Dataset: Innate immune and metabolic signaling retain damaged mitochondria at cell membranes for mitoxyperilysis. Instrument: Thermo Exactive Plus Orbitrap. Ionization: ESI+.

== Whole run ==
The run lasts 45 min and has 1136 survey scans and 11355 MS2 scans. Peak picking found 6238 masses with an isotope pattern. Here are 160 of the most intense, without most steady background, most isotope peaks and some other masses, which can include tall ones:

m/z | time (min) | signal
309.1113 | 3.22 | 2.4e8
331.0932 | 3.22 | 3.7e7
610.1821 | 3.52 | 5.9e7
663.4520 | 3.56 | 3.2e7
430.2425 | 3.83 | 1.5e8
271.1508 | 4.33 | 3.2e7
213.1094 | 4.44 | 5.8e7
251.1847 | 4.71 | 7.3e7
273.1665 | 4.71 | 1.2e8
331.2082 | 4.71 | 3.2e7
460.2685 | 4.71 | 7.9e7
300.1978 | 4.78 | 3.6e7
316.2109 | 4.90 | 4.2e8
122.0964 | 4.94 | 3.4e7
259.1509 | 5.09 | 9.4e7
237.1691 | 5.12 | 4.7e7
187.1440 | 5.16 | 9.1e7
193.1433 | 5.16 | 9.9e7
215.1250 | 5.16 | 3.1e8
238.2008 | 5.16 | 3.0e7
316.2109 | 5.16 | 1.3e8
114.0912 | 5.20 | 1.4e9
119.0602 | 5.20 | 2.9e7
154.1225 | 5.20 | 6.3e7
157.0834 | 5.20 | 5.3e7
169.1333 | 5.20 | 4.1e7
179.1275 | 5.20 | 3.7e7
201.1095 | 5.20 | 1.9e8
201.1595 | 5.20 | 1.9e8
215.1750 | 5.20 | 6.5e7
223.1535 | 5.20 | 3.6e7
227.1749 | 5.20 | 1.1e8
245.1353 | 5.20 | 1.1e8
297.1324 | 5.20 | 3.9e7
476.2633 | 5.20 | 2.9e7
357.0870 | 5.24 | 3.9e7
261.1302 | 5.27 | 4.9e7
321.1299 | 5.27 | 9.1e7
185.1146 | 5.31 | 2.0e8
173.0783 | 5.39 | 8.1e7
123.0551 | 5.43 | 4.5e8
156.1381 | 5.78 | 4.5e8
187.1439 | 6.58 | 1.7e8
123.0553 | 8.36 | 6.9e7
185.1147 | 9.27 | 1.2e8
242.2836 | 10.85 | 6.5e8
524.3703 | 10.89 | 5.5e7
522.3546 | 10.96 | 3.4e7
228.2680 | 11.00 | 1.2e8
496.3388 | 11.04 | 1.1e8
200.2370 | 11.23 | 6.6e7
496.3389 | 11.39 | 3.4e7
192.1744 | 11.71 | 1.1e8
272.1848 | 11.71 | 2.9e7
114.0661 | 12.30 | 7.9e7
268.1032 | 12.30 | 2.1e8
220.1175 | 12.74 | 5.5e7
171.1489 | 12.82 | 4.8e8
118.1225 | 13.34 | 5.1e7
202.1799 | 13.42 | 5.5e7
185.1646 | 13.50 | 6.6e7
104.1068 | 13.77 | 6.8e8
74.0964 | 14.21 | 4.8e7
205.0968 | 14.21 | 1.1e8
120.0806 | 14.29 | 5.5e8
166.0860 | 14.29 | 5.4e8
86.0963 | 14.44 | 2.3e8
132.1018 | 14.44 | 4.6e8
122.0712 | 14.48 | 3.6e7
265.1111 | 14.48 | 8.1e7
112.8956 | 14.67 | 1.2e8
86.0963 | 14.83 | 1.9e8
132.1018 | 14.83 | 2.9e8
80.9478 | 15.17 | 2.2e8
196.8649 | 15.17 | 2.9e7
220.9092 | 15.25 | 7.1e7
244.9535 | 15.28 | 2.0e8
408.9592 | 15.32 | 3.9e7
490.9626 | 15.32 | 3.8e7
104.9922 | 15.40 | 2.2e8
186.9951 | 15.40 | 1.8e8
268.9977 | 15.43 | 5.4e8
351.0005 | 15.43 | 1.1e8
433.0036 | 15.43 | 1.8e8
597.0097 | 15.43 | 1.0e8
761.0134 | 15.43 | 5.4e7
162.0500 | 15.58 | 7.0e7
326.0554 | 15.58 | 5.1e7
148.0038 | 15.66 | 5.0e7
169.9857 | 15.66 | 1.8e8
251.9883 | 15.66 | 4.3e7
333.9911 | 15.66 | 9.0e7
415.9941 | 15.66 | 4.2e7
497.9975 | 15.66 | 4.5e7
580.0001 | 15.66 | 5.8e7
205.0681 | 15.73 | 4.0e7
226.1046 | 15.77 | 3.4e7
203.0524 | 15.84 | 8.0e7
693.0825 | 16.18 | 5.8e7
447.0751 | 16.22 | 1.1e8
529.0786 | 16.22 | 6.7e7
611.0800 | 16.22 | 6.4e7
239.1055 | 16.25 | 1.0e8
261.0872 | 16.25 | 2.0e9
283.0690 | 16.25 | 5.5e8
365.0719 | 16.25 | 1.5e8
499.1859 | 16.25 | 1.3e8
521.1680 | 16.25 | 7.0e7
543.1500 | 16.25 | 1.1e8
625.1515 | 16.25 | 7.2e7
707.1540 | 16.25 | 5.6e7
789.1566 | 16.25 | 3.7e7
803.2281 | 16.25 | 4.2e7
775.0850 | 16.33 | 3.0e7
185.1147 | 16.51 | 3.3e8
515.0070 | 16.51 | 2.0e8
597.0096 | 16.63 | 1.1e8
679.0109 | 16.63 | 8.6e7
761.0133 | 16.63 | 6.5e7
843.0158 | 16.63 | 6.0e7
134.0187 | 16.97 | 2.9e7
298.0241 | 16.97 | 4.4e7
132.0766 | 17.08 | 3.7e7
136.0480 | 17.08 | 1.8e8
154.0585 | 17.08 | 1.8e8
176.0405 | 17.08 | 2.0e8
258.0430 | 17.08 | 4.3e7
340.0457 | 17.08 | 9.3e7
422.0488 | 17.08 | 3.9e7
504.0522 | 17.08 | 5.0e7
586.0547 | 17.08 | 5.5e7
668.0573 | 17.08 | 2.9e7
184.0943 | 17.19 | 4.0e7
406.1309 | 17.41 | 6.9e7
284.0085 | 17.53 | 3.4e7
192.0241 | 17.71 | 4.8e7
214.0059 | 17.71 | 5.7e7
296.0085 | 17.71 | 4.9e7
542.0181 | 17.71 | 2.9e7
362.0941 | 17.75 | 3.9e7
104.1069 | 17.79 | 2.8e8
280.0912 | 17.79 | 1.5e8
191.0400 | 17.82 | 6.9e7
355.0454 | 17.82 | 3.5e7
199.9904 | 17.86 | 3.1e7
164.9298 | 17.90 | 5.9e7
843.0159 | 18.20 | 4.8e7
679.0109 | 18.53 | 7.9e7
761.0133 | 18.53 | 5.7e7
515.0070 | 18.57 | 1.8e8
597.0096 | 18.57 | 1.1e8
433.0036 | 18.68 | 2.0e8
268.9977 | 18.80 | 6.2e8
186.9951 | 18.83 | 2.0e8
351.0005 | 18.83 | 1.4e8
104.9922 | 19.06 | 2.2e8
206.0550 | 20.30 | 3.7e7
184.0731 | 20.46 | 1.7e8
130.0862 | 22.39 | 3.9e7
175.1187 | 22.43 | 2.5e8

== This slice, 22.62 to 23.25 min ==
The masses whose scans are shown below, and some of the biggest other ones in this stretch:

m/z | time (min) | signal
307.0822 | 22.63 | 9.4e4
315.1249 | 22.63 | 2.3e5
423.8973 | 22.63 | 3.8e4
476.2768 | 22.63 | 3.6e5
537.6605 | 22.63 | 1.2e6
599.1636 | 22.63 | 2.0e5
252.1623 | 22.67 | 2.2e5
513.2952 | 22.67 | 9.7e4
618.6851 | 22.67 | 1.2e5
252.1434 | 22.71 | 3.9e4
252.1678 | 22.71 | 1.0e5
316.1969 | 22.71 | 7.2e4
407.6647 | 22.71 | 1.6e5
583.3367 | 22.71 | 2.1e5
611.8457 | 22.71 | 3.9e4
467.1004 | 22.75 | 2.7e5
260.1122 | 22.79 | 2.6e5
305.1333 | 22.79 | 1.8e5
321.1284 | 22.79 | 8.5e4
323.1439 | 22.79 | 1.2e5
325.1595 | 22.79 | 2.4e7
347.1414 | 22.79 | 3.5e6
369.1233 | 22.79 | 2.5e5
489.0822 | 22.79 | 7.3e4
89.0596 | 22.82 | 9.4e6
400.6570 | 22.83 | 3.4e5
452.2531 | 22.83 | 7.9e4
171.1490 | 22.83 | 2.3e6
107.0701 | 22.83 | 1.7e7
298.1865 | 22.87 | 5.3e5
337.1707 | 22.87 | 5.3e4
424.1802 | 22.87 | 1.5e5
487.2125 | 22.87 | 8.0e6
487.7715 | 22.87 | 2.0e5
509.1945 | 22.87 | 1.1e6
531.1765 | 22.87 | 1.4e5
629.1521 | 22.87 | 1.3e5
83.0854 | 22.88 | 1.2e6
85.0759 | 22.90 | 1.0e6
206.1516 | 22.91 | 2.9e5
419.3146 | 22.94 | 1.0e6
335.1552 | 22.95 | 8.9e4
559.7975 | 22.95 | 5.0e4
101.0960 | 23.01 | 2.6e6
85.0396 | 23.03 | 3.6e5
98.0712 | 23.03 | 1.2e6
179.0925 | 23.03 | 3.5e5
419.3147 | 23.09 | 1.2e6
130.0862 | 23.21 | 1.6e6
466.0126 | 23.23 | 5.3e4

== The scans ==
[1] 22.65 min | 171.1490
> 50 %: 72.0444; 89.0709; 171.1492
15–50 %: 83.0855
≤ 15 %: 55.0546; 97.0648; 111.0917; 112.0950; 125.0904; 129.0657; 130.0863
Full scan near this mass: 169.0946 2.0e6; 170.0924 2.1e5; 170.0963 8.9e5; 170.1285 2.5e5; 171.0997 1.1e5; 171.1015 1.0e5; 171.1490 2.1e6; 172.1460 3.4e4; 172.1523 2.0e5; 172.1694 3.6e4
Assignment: Likely formula C9H18N2O ([M+H]+, ion C9H19N2O+). (p = 0.91).
Possible structures for C9H18N2O [M+H]+ (probability):
3-Cyclohexyl-1,1-dimethylurea, CN(C)C(=O)NC1CCCCC1 28%
not listed 72%
Fragment ions:
m/z 55.0546 C4H7+
m/z 72.0444 C3H6NO+ (loss of C6H13N)
m/z 83.0855 C6H11+ (loss of C3H8N2O)
m/z 89.0709 C3H9N2O+ (loss of C6H10)
m/z 171.1492 C9H19N2O+ (precursor)

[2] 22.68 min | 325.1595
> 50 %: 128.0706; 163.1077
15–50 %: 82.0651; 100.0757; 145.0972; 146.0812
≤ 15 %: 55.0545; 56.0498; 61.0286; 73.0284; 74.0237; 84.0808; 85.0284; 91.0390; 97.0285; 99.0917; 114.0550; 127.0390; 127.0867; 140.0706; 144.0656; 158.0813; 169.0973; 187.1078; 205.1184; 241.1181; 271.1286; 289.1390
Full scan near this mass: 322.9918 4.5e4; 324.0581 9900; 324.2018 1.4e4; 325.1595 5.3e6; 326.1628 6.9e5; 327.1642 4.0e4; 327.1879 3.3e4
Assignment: Likely 5-(beta-galactosyloxy)-lysine, NCC(CCC(N)C(=O)O)OC1OC(CO)C(O)C(O)C1O or a close isomer (C12H24N2O8, [M+H]+). (p = 0.72). Likely class: Fatty Acyls.
Fragment ions:
m/z 61.0286 C2H5O2+
m/z 82.0651 C5H8N+
m/z 84.0808 C5H10N+
m/z 85.0284 C4H5O2+
m/z 91.0390 C3H7O3+
m/z 97.0285 C5H5O2+
m/z 100.0757 C5H10NO+
m/z 114.0550 C5H8NO2+
m/z 127.0867 C6H11N2O+
m/z 128.0706 C6H10NO2+
m/z 144.0656 C6H10NO3+
m/z 145.0972 C6H13N2O2+
m/z 146.0812 C6H12NO3+
m/z 163.1077 C6H15N2O3+
m/z 169.0973 C8H13N2O2+
m/z 205.1184 C8H17N2O4+
m/z 241.1181 C11H17N2O4+

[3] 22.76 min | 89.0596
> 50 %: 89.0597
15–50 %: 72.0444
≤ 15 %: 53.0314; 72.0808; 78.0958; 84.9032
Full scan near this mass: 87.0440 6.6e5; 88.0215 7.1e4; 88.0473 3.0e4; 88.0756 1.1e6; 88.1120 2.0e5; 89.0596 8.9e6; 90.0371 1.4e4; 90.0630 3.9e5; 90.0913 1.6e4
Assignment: Ion formula probably C4H9O2+.

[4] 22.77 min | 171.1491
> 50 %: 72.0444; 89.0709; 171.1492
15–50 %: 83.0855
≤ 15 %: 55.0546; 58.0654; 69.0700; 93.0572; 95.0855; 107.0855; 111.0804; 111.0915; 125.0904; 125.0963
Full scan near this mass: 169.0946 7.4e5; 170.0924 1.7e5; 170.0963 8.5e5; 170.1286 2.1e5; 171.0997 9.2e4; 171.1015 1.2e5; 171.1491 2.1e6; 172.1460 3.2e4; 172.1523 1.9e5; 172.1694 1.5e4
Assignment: Likely formula C9H18N2O ([M+H]+, ion C9H19N2O+). (p = 0.91).
Possible structures for C9H18N2O [M+H]+ (probability):
3-Cyclohexyl-1,1-dimethylurea, CN(C)C(=O)NC1CCCCC1 28%
not listed 72%
Fragment ions:
m/z 55.0546 C4H7+
m/z 72.0444 C3H6NO+ (loss of C6H13N)
m/z 83.0855 C6H11+ (loss of C3H8N2O)
m/z 89.0709 C3H9N2O+ (loss of C6H10)
m/z 171.1492 C9H19N2O+ (precursor)

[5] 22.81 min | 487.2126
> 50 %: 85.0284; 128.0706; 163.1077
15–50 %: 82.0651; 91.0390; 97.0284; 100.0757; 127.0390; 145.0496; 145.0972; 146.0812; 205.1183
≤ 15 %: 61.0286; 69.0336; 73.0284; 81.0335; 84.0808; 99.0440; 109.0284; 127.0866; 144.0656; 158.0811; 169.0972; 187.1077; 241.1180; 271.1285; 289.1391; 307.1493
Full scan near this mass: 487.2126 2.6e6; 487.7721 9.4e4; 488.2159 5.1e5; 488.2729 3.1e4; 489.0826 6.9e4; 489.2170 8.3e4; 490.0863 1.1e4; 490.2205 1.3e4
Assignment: [M+H]+ of C18H34N2O13. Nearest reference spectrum Glucosylgalactosyl hydroxylysine, NCC(CCC(N)C(=O)O)OC1OC(CO)C(O)C(O)C1OC1OC(CO)C(O)C(O)C1O; the fit is partial, so an isomer is as likely.
Fragment ions:
m/z 100.0757 C5H10NO+
m/z 109.0284 C6H5O2+
m/z 127.0390 C6H7O3+
m/z 128.0706 C6H10NO2+
m/z 144.0656 C6H10NO3+
m/z 145.0972 C6H13N2O2+
m/z 146.0812 C6H12NO3+
m/z 158.0811 C7H12NO3+
m/z 163.1077 C6H15N2O3+
m/z 169.0972 C8H13N2O2+
m/z 187.1077 C8H15N2O3+
m/z 205.1183 C8H17N2O4+
m/z 241.1180 C11H17N2O4+
m/z 289.1391 C12H21N2O6+
m/z 307.1493 C12H23N2O7+

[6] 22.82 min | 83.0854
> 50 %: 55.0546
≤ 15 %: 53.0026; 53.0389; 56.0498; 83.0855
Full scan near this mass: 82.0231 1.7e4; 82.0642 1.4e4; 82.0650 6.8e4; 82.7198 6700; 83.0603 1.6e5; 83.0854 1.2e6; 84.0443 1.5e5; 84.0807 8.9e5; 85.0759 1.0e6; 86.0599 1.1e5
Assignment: The ion is C6H11+. (p = 0.99).
Fragment ions:
m/z 55.0546 C4H7+ (loss of C2H4)
m/z 83.0855 C6H11+ (precursor)

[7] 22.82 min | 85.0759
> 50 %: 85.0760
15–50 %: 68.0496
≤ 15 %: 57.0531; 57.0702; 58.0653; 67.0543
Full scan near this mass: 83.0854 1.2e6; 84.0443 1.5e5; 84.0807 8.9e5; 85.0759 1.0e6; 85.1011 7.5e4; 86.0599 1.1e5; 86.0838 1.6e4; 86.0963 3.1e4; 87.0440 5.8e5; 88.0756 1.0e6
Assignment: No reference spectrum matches. Formula: undetermined. Precursor loses NH3 to 68.0496, HCN to 58.0653. Fragments with one fitting formula: 68.0496 C4H6N+, 58.0653 C3H8N+, 57.0702 C4H9+.

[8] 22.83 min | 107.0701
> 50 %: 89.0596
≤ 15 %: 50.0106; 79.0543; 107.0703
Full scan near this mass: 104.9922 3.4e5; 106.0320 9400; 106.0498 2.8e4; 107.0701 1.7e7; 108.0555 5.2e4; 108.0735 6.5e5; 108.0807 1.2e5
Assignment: Likely formula C4H10O3 ([M+H]+, ion C4H11O3+). (p = 0.73).
Fragment ions:
m/z 89.0596 C4H9O2+ (loss of H2O)
m/z 107.0703 C4H11O3+ (precursor)

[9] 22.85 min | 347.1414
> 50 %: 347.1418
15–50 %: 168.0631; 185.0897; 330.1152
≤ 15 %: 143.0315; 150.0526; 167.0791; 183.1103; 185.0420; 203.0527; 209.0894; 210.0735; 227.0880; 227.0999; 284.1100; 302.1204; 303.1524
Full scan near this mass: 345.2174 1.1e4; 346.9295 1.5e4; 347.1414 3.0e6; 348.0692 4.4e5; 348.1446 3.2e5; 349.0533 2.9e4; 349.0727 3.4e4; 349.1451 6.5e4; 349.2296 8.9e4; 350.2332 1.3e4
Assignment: Elutes with scan 2, and together they fit one molecule, C12H24N2O8, as [M+H]+ there and [M+Na]+ here. So this ion is probably C12H24N2NaO8+.
Fragment ions:
m/z 143.0315 C4H8NaO4+
m/z 150.0526 C6H9NNaO2+
m/z 167.0791 C6H12N2NaO2+
m/z 168.0631 C6H11NNaO3+
m/z 183.1103 C7H16N2NaO2+
m/z 185.0420 C6H10NaO5+
m/z 185.0897 C6H14N2NaO3+
m/z 203.0527 C6H12NaO6+
m/z 209.0894 C8H14N2NaO3+
m/z 210.0735 C8H13NNaO4+
m/z 227.0999 C8H16N2NaO4+
m/z 284.1100 C11H19NNaO6+ (loss of CH5NO2)
m/z 302.1204 C11H21NNaO7+ (loss of CH3NO)
m/z 303.1524 C11H24N2NaO6+ (loss of CO2)
m/z 330.1152 C12H21NNaO8+ (loss of NH3)
m/z 347.1418 C12H24N2NaO8+ (precursor)

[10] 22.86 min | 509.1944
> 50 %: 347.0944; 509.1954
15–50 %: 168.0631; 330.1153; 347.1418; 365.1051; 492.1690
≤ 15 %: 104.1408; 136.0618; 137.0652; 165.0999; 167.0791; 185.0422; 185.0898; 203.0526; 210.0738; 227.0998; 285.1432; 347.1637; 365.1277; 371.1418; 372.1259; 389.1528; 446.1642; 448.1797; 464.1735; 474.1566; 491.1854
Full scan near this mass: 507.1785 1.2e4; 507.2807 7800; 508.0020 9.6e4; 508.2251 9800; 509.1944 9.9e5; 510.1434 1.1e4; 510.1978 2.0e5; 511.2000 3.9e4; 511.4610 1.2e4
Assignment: Appears at about the same time as scan 5, and the two masses fit one molecule, C18H34N2O13, as [M+H]+ there and [M+Na]+ here. Tentatively Glucosylgalactosyl hydroxylysine, NCC(CCC(N)C(=O)O)OC1OC(CO)C(O)C(O)C1OC1OC(CO)C(O)C(O)C1O or a related isomer (C18H34N2O13, [M+Na]+). (p = 0.55).
Fragment ions:
m/z 165.0999 C7H14N2NaO+
m/z 167.0791 C6H12N2NaO2+
m/z 168.0631 C6H11NNaO3+
m/z 185.0422 C6H10NaO5+
m/z 185.0898 C6H14N2NaO3+
m/z 203.0526 C6H12NaO6+
m/z 210.0738 C8H13NNaO4+
m/z 227.0998 C8H16N2NaO4+
m/z 330.1153 C12H21NNaO8+
m/z 347.1418 C12H24N2NaO8+
m/z 365.1051 C12H22NaO11+
m/z 372.1259 C14H23NNaO9+
m/z 389.1528 C14H26N2NaO9+
m/z 446.1642 C17H29NNaO11+ (loss of CH5NO2)
m/z 464.1735 C17H31NNaO12+ (loss of CH3NO)
m/z 492.1690 C18H31NNaO13+ (loss of NH3)
m/z 509.1954 C18H34N2NaO13+ (precursor)

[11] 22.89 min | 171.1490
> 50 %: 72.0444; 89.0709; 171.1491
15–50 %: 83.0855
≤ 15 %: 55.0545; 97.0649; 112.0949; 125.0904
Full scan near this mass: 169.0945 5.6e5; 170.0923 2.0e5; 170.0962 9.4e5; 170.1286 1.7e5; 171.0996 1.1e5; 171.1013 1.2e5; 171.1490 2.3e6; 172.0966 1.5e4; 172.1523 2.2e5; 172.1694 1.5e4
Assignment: Likely formula C9H18N2O ([M+H]+, ion C9H19N2O+). (p = 0.90).
Possible structures for C9H18N2O [M+H]+ (probability):
3-Cyclohexyl-1,1-dimethylurea, CN(C)C(=O)NC1CCCCC1 28%
not listed 72%
Fragment ions:
m/z 55.0545 C4H7+
m/z 72.0444 C3H6NO+ (loss of C6H13N)
m/z 83.0855 C6H11+ (loss of C3H8N2O)
m/z 89.0709 C3H9N2O+ (loss of C6H10)
m/z 171.1491 C9H19N2O+ (precursor)

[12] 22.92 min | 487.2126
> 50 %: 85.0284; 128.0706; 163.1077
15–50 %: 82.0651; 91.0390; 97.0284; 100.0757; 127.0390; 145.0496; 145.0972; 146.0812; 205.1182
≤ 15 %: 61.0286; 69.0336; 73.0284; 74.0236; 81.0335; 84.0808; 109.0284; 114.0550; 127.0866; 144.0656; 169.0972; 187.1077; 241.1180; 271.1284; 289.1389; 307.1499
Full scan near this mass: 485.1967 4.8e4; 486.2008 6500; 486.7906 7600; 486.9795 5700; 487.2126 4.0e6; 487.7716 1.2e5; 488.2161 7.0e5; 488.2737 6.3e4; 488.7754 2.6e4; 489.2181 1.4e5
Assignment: Level 3: C18H34N2O13 | [M+H]+ | Glucosylgalactosyl hydroxylysine or isomer | NCC(CCC(N)C(=O)O)OC1OC(CO)C(O)C(O)C1OC1OC(CO)C(O)C(O)C1O.
Fragment ions:
m/z 100.0757 C5H10NO+
m/z 109.0284 C6H5O2+
m/z 127.0390 C6H7O3+
m/z 128.0706 C6H10NO2+
m/z 144.0656 C6H10NO3+
m/z 145.0972 C6H13N2O2+
m/z 146.0812 C6H12NO3+
m/z 163.1077 C6H15N2O3+
m/z 169.0972 C8H13N2O2+
m/z 187.1077 C8H15N2O3+
m/z 205.1182 C8H17N2O4+
m/z 241.1180 C11H17N2O4+
m/z 289.1389 C12H21N2O6+
m/z 307.1499 C12H23N2O7+

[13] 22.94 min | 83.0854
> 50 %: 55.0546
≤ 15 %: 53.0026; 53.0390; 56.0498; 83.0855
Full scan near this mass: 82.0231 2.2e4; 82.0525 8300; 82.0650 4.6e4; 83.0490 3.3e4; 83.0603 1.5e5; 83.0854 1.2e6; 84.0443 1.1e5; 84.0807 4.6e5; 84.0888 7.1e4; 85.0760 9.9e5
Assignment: The ion is C6H11+. (p = 0.99).
Fragment ions:
m/z 55.0546 C4H7+ (loss of C2H4)
m/z 83.0855 C6H11+ (precursor)

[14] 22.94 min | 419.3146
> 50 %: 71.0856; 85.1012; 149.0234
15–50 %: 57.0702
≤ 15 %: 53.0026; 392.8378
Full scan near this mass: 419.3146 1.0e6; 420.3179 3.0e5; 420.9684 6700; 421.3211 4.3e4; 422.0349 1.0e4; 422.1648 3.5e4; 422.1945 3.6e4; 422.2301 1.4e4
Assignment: Formula only (level 4): C26H42O4, [M+H]+.
Fragment ions:
m/z 57.0702 C4H9+
m/z 71.0856 C5H11+
m/z 85.1012 C6H13+
m/z 149.0234 C8H5O3+

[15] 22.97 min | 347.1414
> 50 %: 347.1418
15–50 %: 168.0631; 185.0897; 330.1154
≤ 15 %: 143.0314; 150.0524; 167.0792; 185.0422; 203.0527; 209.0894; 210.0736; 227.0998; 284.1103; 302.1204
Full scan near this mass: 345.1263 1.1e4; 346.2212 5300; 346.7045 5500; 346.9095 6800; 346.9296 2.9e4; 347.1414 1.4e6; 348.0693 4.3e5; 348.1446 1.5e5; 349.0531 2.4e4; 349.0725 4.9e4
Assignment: This mass peaks at the same time as that of scan 2, and together they fit one molecule, C12H24N2O8, as [M+H]+ there and [M+Na]+ here. The ion is then C12H24N2NaO8+.
Possible structures for C12H24N2O8 [M+Na]+ (probability):
5-(beta-galactosyloxy)-lysine, NCC(CCC(N)C(=O)O)OC1OC(CO)C(O)C(O)C1O 21%
NCC(O)CCC(NC1OC(CO)C(O)C(O)C1O)C(=O)O 3%
not listed 76%
Fragment ions:
m/z 143.0314 C4H8NaO4+
m/z 150.0524 C6H9NNaO2+
m/z 167.0792 C6H12N2NaO2+
m/z 168.0631 C6H11NNaO3+
m/z 185.0422 C6H10NaO5+
m/z 185.0897 C6H14N2NaO3+
m/z 203.0527 C6H12NaO6+
m/z 209.0894 C8H14N2NaO3+
m/z 210.0736 C8H13NNaO4+
m/z 227.0998 C8H16N2NaO4+
m/z 284.1103 C11H19NNaO6+ (loss of CH5NO2)
m/z 302.1204 C11H21NNaO7+ (loss of CH3NO)
m/z 330.1154 C12H21NNaO8+ (loss of NH3)
m/z 347.1418 C12H24N2NaO8+ (precursor)

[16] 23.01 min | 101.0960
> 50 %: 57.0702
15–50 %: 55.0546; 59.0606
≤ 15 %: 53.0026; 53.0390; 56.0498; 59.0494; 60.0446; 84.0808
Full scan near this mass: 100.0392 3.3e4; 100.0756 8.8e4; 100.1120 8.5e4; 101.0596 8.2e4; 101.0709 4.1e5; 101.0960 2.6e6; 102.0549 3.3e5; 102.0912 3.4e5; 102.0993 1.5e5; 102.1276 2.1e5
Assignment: Likely formula C6H12O ([M+H]+, ion C6H13O+). (p = 0.91).
Possible structures (probability):
n-Butyl vinyl ether, C=COCCCC as [M+H]+ 16%
2-Butoxyethanol, CCCCOCCO as [M+H-H2O]+ 4%
1-ethenoxy-2-methylpropane, C=COCC(C)C as [M+H]+ 4%
3-methylpentanal, CCC(C)CC=O as [M+H]+ 3%
3,3-Dimethylbutyraldehyde, CC(C)(C)CC=O as [M+H]+ 3%
not listed 70%
Fragment ions:
m/z 55.0546 C4H7+ (loss of C2H6O)
m/z 57.0702 C4H9+ (loss of C2H4O)
m/z 59.0494 C3H7O+ (loss of C3H6)

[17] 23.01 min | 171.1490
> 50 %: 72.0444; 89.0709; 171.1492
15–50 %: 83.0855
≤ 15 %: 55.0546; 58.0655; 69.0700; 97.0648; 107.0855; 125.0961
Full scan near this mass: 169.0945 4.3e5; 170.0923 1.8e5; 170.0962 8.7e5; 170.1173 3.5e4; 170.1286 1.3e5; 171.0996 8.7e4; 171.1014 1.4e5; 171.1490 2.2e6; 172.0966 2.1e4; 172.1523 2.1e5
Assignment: Likely formula C9H18N2O ([M+H]+, ion C9H19N2O+). (p = 0.90).
Possible structures for C9H18N2O [M+H]+ (probability):
3-Cyclohexyl-1,1-dimethylurea, CN(C)C(=O)NC1CCCCC1 28%
not listed 72%
Fragment ions:
m/z 55.0546 C4H7+
m/z 72.0444 C3H6NO+ (loss of C6H13N)
m/z 83.0855 C6H11+ (loss of C3H8N2O)
m/z 89.0709 C3H9N2O+ (loss of C6H10)
m/z 171.1492 C9H19N2O+ (precursor)

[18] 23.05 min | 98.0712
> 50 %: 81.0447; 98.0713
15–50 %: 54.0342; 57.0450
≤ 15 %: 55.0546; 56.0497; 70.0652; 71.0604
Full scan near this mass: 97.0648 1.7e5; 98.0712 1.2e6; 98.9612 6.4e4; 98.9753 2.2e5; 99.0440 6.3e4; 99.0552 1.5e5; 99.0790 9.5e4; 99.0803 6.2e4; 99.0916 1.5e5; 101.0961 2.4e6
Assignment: The ion is C4H8N3+. (p = 1.00).
Fragment ions:
m/z 54.0342 C3H4N+ (loss of CH4N2)
m/z 57.0450 C2H5N2+ (loss of C2H3N)
m/z 71.0604 C3H7N2+ (loss of HCN)
m/z 81.0447 C4H5N2+ (loss of NH3)
m/z 98.0713 C4H8N3+ (precursor)

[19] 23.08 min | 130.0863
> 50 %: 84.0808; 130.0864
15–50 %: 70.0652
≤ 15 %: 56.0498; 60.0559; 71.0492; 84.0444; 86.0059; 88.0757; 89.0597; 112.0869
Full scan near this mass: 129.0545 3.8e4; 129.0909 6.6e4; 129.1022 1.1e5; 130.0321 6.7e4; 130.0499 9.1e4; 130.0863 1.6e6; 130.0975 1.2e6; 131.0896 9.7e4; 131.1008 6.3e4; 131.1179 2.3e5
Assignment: The ion is C6H12NO2+. (p = 1.00). Likely class: Carboxylic acids and derivatives.
Fragment ions:
m/z 70.0652 C4H8N+ (loss of C2H4O2)
m/z 71.0492 C4H7O+ (loss of C2H5NO)
m/z 84.0444 C4H6NO+ (loss of C2H6O)
m/z 84.0808 C5H10N+ (loss of CH2O2)
m/z 89.0597 C4H9O2+ (loss of C2H3N)
m/z 130.0864 C6H12NO2+ (precursor)

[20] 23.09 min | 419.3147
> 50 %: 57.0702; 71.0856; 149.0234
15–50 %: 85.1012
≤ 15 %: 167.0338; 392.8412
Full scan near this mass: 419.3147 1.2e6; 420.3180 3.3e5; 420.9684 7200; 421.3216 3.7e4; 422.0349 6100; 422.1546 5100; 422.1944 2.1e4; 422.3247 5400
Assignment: Level 4: C26H43O4+.
Fragment ions:
m/z 57.0702 C4H9+
m/z 71.0856 C5H11+
m/z 85.1012 C6H13+
m/z 149.0234 C8H5O3+

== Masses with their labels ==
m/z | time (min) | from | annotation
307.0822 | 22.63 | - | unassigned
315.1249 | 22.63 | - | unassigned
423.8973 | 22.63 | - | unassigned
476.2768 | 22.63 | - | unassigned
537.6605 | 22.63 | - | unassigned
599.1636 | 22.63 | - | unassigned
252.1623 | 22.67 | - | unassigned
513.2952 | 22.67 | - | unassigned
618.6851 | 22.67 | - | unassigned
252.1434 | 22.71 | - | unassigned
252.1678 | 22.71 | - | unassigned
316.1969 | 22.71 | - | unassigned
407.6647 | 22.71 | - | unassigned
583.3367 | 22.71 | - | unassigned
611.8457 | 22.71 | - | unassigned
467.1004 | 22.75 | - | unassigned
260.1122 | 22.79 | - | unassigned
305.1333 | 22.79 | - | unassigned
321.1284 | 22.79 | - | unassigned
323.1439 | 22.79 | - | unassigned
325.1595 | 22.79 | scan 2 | likely 5-(beta-galactosyloxy)-lysine or an isomer, C12H24N2O8 [M+H]+
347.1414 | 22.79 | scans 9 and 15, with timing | probably [M+Na]+ of the molecule that gives 325.1595 (likely 5-(beta-galactosyloxy)-lysine or an isomer)
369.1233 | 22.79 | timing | probably [M+2Na-H]+ of the molecule that gives 325.1595 (likely 5-(beta-galactosyloxy)-lysine or an isomer)
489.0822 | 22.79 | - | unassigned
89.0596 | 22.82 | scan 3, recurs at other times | tentatively C4H9O2+ (perhaps background, or a peak's tail)
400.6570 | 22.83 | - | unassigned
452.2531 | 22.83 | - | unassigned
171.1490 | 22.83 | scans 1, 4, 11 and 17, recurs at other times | probably C9H18N2O [M+H]+ (perhaps background, or a peak's tail)
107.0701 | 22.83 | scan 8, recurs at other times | probably C4H10O3 [M+H]+ (perhaps background, or a peak's tail)
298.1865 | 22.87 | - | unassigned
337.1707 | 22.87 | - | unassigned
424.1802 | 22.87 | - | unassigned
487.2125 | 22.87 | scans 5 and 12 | tentatively Glucosylgalactosyl hydroxylysine or an isomer, C18H34N2O13 [M+H]+
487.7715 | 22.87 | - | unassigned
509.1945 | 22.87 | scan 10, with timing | probably [M+Na]+ of the molecule that gives 487.2125 (tentatively Glucosylgalactosyl hydroxylysine or an isomer)
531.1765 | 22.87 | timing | probably [M+2Na-H]+ of the molecule that gives 487.2125 (tentatively Glucosylgalactosyl hydroxylysine or an isomer)
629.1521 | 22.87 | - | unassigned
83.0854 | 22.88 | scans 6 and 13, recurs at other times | C6H11+ (perhaps background, or a peak's tail)
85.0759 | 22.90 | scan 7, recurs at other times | unassigned (perhaps background, or a peak's tail)
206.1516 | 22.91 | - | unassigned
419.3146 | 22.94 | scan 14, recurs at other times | probably C26H42O4 [M+H]+ (perhaps background, or a peak's tail)
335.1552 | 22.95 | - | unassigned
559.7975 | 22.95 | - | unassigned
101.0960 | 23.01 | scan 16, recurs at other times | probably C6H12O [M+H]+ (perhaps background, or a peak's tail)
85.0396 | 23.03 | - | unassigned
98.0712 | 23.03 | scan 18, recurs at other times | C4H8N3+ (perhaps background, or a peak's tail)
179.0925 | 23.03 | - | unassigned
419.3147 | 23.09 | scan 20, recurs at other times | C26H43O4+ (perhaps background, or a peak's tail)
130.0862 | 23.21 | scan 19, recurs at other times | C6H12NO2+ (perhaps background, or a peak's tail)
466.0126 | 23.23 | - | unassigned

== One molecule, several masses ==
- At 22.79 min, 3 masses probably come from one molecule, likely 5-(beta-galactosyloxy)-lysine or an isomer (C12H24N2O8): 325.1595 [M+H]+, 347.1414 [M+Na]+ and 369.1233 [M+2Na-H]+.
- At 22.87 min, 3 masses probably come from one molecule, tentatively Glucosylgalactosyl hydroxylysine or an isomer (C18H34N2O13): 487.2125 [M+H]+, 509.1945 [M+Na]+ and 531.1765 [M+2Na-H]+.